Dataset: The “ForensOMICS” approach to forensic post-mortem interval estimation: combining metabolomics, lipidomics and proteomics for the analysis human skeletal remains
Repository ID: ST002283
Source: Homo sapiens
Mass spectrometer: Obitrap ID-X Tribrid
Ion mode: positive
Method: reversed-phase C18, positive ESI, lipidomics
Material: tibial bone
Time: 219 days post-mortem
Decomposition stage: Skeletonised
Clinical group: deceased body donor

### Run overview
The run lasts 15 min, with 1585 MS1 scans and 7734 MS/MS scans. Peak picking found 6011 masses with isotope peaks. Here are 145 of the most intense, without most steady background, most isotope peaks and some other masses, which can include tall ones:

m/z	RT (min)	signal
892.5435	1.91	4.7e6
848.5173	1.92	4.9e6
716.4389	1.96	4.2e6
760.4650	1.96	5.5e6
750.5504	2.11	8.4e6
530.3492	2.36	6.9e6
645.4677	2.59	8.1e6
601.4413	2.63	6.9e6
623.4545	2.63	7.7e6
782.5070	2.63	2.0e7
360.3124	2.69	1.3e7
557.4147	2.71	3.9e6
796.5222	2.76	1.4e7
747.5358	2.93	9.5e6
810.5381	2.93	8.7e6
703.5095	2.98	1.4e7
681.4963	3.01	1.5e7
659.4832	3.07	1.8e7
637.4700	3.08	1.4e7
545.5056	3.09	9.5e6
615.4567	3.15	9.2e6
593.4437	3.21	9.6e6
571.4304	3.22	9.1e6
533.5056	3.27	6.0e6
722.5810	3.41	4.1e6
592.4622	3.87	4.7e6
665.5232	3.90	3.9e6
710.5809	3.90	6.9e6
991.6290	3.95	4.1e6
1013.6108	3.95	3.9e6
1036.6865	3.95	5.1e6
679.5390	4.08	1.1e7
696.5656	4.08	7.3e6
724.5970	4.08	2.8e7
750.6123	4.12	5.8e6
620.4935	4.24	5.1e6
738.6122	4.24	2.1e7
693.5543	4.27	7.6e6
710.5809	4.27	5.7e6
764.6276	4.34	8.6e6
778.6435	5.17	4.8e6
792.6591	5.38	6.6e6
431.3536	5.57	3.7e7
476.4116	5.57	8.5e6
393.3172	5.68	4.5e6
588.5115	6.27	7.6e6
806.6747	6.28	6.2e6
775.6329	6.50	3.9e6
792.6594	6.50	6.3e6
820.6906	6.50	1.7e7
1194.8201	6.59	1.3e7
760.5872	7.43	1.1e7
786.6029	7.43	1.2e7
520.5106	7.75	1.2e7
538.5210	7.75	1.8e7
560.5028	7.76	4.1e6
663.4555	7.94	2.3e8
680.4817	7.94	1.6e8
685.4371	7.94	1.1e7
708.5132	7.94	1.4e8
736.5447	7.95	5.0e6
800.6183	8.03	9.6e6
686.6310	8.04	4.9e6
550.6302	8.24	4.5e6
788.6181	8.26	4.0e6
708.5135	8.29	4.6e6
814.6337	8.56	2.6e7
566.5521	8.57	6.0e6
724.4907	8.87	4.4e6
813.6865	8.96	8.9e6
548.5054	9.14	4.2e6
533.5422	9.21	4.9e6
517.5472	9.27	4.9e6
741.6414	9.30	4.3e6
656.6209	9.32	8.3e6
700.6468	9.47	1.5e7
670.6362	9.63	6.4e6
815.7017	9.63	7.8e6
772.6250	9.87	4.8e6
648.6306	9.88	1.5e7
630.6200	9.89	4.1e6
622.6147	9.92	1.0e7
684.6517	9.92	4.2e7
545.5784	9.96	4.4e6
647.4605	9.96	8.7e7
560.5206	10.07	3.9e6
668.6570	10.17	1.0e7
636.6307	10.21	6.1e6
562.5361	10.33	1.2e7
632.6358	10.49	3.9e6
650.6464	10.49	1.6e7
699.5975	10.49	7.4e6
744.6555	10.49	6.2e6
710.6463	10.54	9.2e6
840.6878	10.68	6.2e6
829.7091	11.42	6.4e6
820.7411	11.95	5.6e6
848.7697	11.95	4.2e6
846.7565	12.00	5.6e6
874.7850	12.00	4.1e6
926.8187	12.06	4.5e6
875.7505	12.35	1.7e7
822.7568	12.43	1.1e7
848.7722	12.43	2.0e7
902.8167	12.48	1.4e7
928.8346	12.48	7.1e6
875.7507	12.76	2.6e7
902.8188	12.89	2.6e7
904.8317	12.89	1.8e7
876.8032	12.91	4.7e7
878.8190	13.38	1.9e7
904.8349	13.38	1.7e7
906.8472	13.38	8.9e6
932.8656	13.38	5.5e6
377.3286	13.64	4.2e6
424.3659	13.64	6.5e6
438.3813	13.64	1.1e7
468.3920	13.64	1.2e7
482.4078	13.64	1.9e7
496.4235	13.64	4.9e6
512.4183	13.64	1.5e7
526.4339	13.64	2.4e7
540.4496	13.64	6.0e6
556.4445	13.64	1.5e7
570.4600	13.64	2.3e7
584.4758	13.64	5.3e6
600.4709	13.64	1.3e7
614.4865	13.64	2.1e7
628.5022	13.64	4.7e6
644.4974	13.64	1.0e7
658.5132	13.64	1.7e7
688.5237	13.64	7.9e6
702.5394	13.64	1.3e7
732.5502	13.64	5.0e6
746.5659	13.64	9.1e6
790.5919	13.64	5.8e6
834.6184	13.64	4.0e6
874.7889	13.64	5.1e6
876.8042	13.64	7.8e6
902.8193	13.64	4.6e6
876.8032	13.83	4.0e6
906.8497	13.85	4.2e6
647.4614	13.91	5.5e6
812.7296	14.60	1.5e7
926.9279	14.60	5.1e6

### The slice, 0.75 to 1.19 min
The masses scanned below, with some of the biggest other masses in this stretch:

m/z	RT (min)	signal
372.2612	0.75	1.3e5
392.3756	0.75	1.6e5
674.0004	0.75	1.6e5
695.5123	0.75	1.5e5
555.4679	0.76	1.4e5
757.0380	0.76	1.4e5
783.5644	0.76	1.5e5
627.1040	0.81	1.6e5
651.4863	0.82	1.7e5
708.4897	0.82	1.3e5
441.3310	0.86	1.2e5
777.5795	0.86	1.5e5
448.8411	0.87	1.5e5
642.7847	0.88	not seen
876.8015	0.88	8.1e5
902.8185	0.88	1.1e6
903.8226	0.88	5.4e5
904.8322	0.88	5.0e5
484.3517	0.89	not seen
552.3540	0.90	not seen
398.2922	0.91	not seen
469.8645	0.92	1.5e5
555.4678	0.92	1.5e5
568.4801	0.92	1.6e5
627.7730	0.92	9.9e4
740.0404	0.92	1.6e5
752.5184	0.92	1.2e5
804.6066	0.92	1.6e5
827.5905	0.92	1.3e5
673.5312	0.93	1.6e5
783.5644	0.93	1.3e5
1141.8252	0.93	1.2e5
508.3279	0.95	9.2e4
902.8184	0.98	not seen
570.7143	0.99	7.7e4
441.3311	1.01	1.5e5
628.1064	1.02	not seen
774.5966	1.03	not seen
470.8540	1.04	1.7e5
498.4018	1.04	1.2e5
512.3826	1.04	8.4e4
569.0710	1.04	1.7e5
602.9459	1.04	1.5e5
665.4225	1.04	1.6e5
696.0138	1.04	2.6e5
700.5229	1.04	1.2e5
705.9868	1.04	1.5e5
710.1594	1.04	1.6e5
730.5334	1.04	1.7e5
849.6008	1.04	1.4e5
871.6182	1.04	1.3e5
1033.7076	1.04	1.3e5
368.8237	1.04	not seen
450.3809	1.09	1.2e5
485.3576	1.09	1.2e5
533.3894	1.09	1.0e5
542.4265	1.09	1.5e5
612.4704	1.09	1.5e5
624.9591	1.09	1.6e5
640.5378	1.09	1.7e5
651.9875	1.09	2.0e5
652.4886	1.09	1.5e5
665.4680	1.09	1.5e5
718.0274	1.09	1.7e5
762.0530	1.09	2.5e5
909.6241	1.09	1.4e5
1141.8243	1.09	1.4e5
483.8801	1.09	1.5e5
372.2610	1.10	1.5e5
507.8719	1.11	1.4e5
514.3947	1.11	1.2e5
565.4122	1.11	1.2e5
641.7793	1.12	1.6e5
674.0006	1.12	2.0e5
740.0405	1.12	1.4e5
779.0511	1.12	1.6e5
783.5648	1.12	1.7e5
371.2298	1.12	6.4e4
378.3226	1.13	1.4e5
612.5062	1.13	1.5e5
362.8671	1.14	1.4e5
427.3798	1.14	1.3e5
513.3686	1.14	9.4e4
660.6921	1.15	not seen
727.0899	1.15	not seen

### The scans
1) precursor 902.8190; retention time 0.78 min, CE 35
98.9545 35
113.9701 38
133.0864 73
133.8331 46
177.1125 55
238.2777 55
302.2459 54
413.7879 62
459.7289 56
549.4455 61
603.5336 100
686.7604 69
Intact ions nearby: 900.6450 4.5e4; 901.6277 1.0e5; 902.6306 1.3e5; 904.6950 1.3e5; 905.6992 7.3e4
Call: [M+NH4]+ of TG 54:3, C57H104O6 (rule-based lipid annotation).
Peaks:
  603.5336 C39H71O4+

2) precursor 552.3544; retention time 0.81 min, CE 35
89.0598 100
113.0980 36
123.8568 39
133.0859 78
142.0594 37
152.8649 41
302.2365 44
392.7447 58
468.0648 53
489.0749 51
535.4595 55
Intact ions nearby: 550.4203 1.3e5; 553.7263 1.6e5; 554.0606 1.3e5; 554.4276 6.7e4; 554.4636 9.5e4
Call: Ion formula probably C30H50NO8+. Some main peaks are unassigned, so the spectrum may be mixed.

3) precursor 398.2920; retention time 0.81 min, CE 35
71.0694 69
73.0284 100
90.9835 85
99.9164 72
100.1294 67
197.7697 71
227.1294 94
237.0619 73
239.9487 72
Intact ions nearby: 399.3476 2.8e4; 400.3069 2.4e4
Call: Ion formula probably C22H40NO5+. A better scan would help confirm this. Some main peaks are unassigned, so the spectrum may be mixed.

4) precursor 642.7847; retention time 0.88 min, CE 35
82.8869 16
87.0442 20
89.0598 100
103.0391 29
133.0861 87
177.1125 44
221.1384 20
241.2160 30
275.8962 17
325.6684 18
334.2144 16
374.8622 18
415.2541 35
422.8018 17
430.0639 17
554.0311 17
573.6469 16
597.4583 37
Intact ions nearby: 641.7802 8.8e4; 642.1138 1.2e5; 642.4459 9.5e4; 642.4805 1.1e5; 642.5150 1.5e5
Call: By mass alone: 103.0391 C4H7O3+, 89.0598 C4H9O2+, 87.0442 C4H7O2+. Possible markers: 89.0598 (polyethylene glycol unit).

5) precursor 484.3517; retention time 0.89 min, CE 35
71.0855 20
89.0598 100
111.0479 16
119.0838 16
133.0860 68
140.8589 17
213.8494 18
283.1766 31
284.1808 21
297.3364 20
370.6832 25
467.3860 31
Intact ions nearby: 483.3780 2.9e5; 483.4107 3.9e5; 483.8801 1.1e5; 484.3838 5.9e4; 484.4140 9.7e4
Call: By mass alone: 89.0598 C4H9O2+, 71.0855 C5H11+. Possible markers: 89.0598 (polyethylene glycol unit).

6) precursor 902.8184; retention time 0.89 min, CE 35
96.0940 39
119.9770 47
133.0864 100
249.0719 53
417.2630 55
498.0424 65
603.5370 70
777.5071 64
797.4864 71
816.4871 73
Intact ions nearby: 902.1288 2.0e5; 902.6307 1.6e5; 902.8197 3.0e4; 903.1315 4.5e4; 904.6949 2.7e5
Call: Ion formula probably C57H108NO6+. The spectrum may be mixed.

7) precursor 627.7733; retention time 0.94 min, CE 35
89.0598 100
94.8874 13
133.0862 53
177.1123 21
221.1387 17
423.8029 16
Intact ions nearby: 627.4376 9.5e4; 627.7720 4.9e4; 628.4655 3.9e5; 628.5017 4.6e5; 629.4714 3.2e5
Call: By mass alone: 89.0598 C4H9O2+. Possible markers: 89.0598 (polyethylene glycol unit). The spectrum may be mixed.

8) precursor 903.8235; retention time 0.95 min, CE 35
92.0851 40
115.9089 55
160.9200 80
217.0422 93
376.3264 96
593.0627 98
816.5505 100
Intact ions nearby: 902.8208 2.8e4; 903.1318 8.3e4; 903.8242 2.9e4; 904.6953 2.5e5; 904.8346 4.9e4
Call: The ion is C57H108NO6+. What was isolated is the M+1 isotope of that ion.

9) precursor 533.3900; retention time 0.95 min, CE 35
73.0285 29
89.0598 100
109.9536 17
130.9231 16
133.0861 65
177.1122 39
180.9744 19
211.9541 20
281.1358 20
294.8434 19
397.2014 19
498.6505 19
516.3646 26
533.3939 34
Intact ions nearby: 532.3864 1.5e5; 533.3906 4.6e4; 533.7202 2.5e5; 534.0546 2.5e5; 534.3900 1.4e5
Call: By mass alone: 89.0598 C4H9O2+, 73.0285 C3H5O2+. Possible markers: 89.0598 (polyethylene glycol unit). The spectrum may be mixed.

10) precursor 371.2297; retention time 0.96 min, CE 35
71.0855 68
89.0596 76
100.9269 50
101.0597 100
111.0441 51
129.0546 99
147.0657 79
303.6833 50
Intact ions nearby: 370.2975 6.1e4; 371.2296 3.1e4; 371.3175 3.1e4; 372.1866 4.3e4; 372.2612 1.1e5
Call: Ion formula probably C17H31N4O5+. The call may need more than this one scan. Confidence 0.51. The spectrum may be mixed.
Peaks:
  147.0657 C6H11O4+
  129.0546 C6H9O3+
  111.0441 C6H7O2+
  101.0597 C5H9O2+
  71.0855 C5H11+

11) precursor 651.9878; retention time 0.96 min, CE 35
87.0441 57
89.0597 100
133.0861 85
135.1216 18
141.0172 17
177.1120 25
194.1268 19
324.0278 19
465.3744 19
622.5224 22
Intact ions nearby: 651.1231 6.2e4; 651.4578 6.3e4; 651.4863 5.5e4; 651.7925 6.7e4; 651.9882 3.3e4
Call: By mass alone: 89.0597 C4H9O2+, 87.0441 C4H7O2+. Possible markers: 89.0597 (polyethylene glycol unit). The spectrum may be mixed.

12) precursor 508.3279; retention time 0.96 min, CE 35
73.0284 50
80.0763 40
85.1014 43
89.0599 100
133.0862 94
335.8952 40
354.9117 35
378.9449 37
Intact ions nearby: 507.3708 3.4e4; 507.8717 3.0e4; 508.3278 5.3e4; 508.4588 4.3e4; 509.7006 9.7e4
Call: Ion formula probably C28H46NO7+. Confidence 0.71. The spectrum may be mixed.
Peaks:
  85.1014 C6H13+
  73.0284 C3H5O2+

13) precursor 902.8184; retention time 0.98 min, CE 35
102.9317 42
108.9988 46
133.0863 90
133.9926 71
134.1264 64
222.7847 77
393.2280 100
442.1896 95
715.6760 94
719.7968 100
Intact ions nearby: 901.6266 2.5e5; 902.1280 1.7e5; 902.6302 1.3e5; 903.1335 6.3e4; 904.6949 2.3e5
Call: The ion is C57H108NO6+.

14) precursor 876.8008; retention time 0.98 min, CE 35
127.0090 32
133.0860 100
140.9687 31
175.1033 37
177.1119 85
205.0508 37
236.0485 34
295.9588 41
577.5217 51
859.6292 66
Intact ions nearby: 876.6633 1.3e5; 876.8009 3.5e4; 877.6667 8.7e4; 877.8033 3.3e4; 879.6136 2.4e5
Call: Ion formula probably C55H106NO6+. A better scan would help confirm this. The spectrum may be mixed.

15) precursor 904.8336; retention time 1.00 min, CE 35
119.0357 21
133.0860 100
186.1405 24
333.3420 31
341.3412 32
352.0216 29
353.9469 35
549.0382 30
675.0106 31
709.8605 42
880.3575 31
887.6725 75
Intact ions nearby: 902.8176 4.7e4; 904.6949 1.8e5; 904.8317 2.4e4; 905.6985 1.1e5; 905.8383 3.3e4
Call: By mass alone: 119.0357 C5H3N4+. The spectrum may be mixed.

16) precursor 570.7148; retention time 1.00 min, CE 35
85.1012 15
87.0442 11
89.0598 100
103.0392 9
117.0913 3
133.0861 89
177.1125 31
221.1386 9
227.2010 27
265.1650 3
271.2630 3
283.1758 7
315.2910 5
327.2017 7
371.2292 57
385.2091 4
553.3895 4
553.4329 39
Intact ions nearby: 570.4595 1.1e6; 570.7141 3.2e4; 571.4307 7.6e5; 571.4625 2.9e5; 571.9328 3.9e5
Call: By mass alone: 103.0392 C4H7O3+, 89.0598 C4H9O2+, 87.0442 C4H7O2+, 85.1012 C6H13+. Possible markers: 89.0598 (polyethylene glycol unit). The spectrum may be mixed.

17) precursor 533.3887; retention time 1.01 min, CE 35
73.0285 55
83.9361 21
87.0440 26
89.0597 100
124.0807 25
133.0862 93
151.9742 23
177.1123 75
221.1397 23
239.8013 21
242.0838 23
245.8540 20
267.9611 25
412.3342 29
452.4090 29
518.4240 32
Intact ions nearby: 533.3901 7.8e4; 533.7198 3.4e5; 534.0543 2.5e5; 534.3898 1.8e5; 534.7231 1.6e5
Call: By mass alone: 89.0597 C4H9O2+, 87.0440 C4H7O2+, 73.0285 C3H5O2+. Possible markers: 89.0597 (polyethylene glycol unit). The spectrum may be mixed.

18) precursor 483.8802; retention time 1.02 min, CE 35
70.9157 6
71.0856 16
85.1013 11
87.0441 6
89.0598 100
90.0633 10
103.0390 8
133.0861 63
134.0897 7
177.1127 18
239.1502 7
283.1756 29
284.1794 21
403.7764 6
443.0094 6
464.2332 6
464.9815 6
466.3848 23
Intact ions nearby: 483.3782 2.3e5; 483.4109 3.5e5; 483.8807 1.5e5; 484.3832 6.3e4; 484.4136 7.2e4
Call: By mass alone: 103.0390 C4H7O3+, 89.0598 C4H9O2+, 87.0441 C4H7O2+, 85.1013 C6H13+, 71.0856 C5H11+. Possible markers: 89.0598 (polyethylene glycol unit). The spectrum may be mixed.

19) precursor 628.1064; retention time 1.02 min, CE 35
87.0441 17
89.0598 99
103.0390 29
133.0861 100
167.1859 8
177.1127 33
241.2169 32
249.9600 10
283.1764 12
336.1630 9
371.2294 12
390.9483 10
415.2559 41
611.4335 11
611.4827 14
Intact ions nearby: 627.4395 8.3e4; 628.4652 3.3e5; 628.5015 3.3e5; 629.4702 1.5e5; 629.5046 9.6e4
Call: By mass alone: 103.0390 C4H7O3+, 89.0598 C4H9O2+, 87.0441 C4H7O2+. Possible markers: 89.0598 (polyethylene glycol unit).

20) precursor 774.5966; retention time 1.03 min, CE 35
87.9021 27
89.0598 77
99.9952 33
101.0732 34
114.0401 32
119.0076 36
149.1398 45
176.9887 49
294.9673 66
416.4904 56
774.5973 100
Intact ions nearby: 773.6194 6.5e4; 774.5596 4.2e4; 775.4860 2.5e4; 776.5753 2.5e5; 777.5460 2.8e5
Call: Ion formula probably C39H84NO13+. A better scan would help confirm this. Some main peaks are unassigned, so the spectrum may be mixed.

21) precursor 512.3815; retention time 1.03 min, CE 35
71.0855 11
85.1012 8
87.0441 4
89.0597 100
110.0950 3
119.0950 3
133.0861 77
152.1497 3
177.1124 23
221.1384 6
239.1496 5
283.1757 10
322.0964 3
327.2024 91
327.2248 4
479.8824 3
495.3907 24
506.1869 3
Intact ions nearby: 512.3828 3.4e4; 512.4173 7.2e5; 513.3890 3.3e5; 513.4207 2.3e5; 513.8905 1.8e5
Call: By mass alone: 89.0597 C4H9O2+, 85.1012 C6H13+, 71.0855 C5H11+. Possible markers: 89.0597 (polyethylene glycol unit). The spectrum may be mixed.

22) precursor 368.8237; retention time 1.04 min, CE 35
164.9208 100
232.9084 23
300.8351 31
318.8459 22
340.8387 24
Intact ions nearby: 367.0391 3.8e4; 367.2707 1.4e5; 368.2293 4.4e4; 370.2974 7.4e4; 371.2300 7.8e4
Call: Reads as inorganic or metal-containing ion. Confidence 0.80.

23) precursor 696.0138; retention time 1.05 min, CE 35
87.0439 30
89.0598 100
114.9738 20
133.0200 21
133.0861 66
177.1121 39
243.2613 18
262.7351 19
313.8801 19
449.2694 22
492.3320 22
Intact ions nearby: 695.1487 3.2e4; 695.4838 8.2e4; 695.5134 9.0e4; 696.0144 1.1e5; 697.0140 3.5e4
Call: By mass alone: 89.0598 C4H9O2+, 87.0439 C4H7O2+. Possible markers: 89.0598 (polyethylene glycol unit). The spectrum may be mixed.

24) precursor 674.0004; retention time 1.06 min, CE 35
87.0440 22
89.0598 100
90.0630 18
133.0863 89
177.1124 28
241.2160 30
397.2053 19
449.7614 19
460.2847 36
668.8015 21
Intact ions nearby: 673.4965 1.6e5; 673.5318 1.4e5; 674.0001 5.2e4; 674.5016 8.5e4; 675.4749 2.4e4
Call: By mass alone: 89.0598 C4H9O2+, 87.0440 C4H7O2+. Possible markers: 89.0598 (polyethylene glycol unit). The spectrum may be mixed.

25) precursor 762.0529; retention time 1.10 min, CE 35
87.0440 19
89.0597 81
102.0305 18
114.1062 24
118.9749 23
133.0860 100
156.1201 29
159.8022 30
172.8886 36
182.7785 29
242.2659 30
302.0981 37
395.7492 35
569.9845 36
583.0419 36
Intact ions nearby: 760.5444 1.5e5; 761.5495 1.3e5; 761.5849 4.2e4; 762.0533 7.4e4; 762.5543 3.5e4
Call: By mass alone: 89.0597 C4H9O2+, 87.0440 C4H7O2+. Possible markers: 89.0597 (polyethylene glycol unit). The spectrum may be mixed.

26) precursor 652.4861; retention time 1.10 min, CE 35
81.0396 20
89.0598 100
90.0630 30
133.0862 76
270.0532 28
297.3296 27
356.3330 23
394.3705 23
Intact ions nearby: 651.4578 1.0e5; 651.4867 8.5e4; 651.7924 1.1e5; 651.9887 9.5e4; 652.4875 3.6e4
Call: By mass alone: 89.0598 C4H9O2+. Possible markers: 89.0598 (polyethylene glycol unit). The spectrum may be mixed.

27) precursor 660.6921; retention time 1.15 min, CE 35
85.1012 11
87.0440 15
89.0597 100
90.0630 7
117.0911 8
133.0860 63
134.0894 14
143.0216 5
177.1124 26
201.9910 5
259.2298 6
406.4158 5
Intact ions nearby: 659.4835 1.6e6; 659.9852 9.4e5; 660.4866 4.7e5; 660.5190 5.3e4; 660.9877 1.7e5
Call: By mass alone: 117.0911 C6H13O2+, 89.0597 C4H9O2+, 87.0440 C4H7O2+, 85.1012 C6H13+. Possible markers: 89.0597 (polyethylene glycol unit).

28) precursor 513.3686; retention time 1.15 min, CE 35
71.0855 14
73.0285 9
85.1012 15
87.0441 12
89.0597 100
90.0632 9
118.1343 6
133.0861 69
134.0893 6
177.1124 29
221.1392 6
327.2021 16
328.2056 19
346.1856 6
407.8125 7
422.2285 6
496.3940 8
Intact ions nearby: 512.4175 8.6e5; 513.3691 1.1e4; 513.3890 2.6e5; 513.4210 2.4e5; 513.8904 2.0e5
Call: By mass alone: 118.1343 C5H16N3+, 89.0597 C4H9O2+, 87.0441 C4H7O2+, 85.1012 C6H13+, 73.0285 C3H5O2+, 71.0855 C5H11+. Possible markers: 89.0597 (polyethylene glycol unit). The spectrum may be mixed.

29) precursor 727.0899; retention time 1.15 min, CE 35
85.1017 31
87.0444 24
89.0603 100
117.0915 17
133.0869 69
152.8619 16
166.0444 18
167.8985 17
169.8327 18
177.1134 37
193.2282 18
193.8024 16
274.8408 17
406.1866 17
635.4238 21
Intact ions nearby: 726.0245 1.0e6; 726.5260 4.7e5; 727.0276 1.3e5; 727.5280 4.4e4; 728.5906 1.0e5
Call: By mass alone: 117.0915 C6H13O2+, 89.0603 C4H9O2+, 87.0444 C4H7O2+, 85.1017 C6H13+. Possible markers: 89.0603 (polyethylene glycol unit).

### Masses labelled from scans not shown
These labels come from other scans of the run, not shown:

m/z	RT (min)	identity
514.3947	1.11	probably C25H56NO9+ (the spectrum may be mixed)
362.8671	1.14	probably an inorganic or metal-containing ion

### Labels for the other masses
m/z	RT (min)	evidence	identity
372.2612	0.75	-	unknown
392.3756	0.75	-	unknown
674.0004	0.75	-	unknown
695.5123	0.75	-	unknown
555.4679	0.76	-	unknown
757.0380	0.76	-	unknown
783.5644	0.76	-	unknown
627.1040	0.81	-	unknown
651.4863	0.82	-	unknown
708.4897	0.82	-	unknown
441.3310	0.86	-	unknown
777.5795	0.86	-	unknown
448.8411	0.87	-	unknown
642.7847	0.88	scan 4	unknown
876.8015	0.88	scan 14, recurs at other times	tentatively C55H106NO6+ (the spectrum may be mixed) (perhaps background, or a peak's tail)
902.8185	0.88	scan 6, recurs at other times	tentatively C57H108NO6+ (the spectrum may be mixed) (perhaps background, or a peak's tail)
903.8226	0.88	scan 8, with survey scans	probably an isotope peak of 902.8185
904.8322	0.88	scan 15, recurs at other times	unknown (perhaps background, or a peak's tail)
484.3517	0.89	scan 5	unknown
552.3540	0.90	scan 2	tentatively C30H50NO8+ (the spectrum may be mixed) (not in the survey scan, so doubtful)
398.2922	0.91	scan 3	tentatively C22H40NO5+ (the spectrum may be mixed) (not in the survey scan, so doubtful)
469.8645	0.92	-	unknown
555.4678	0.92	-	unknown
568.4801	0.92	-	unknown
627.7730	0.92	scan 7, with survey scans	probably an isotope peak of 627.1040
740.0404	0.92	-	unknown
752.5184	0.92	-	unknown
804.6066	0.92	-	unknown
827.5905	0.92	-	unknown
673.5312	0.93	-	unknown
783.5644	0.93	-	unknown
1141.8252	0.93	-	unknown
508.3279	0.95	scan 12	tentatively C28H46NO7+ (the spectrum may be mixed)
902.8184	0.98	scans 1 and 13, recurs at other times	TG 54:3, C57H104O6 [M+NH4]+ (not in the survey scan, so doubtful) (perhaps background, or a peak's tail)
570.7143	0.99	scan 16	unknown
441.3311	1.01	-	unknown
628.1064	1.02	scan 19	unknown
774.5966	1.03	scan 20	tentatively C39H84NO13+ (the spectrum may be mixed) (not in the survey scan, so doubtful)
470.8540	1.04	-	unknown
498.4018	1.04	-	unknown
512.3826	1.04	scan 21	unknown
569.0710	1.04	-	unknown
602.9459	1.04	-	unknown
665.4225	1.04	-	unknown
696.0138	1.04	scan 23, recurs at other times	unknown (perhaps background, or a peak's tail)
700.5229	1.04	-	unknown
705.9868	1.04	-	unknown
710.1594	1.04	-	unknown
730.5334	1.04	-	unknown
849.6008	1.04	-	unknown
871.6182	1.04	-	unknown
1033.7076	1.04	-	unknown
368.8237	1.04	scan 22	probably an inorganic or metal-containing ion (not in the survey scan, so doubtful)
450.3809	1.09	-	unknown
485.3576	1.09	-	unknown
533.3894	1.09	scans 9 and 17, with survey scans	probably an isotope peak of 531.3889
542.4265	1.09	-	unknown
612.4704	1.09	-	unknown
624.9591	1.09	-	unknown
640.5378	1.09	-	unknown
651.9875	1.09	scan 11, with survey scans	probably an isotope peak of 651.4865
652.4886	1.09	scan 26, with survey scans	probably an isotope peak of 651.4865
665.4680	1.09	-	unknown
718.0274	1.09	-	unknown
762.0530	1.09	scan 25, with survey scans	probably an isotope peak of 761.5488
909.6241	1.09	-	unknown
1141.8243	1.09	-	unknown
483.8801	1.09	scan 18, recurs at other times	unknown (perhaps background, or a peak's tail)
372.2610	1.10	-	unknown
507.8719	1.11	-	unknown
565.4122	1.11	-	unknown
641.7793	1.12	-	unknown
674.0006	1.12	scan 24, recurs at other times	unknown (perhaps background, or a peak's tail)
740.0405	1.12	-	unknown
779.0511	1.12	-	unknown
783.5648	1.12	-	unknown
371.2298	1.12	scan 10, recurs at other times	tentatively C17H31N4O5+ (the spectrum may be mixed) (perhaps background, or a peak's tail)
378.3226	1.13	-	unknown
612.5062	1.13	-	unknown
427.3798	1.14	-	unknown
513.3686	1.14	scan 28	unknown
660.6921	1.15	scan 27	unknown
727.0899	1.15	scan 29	unknown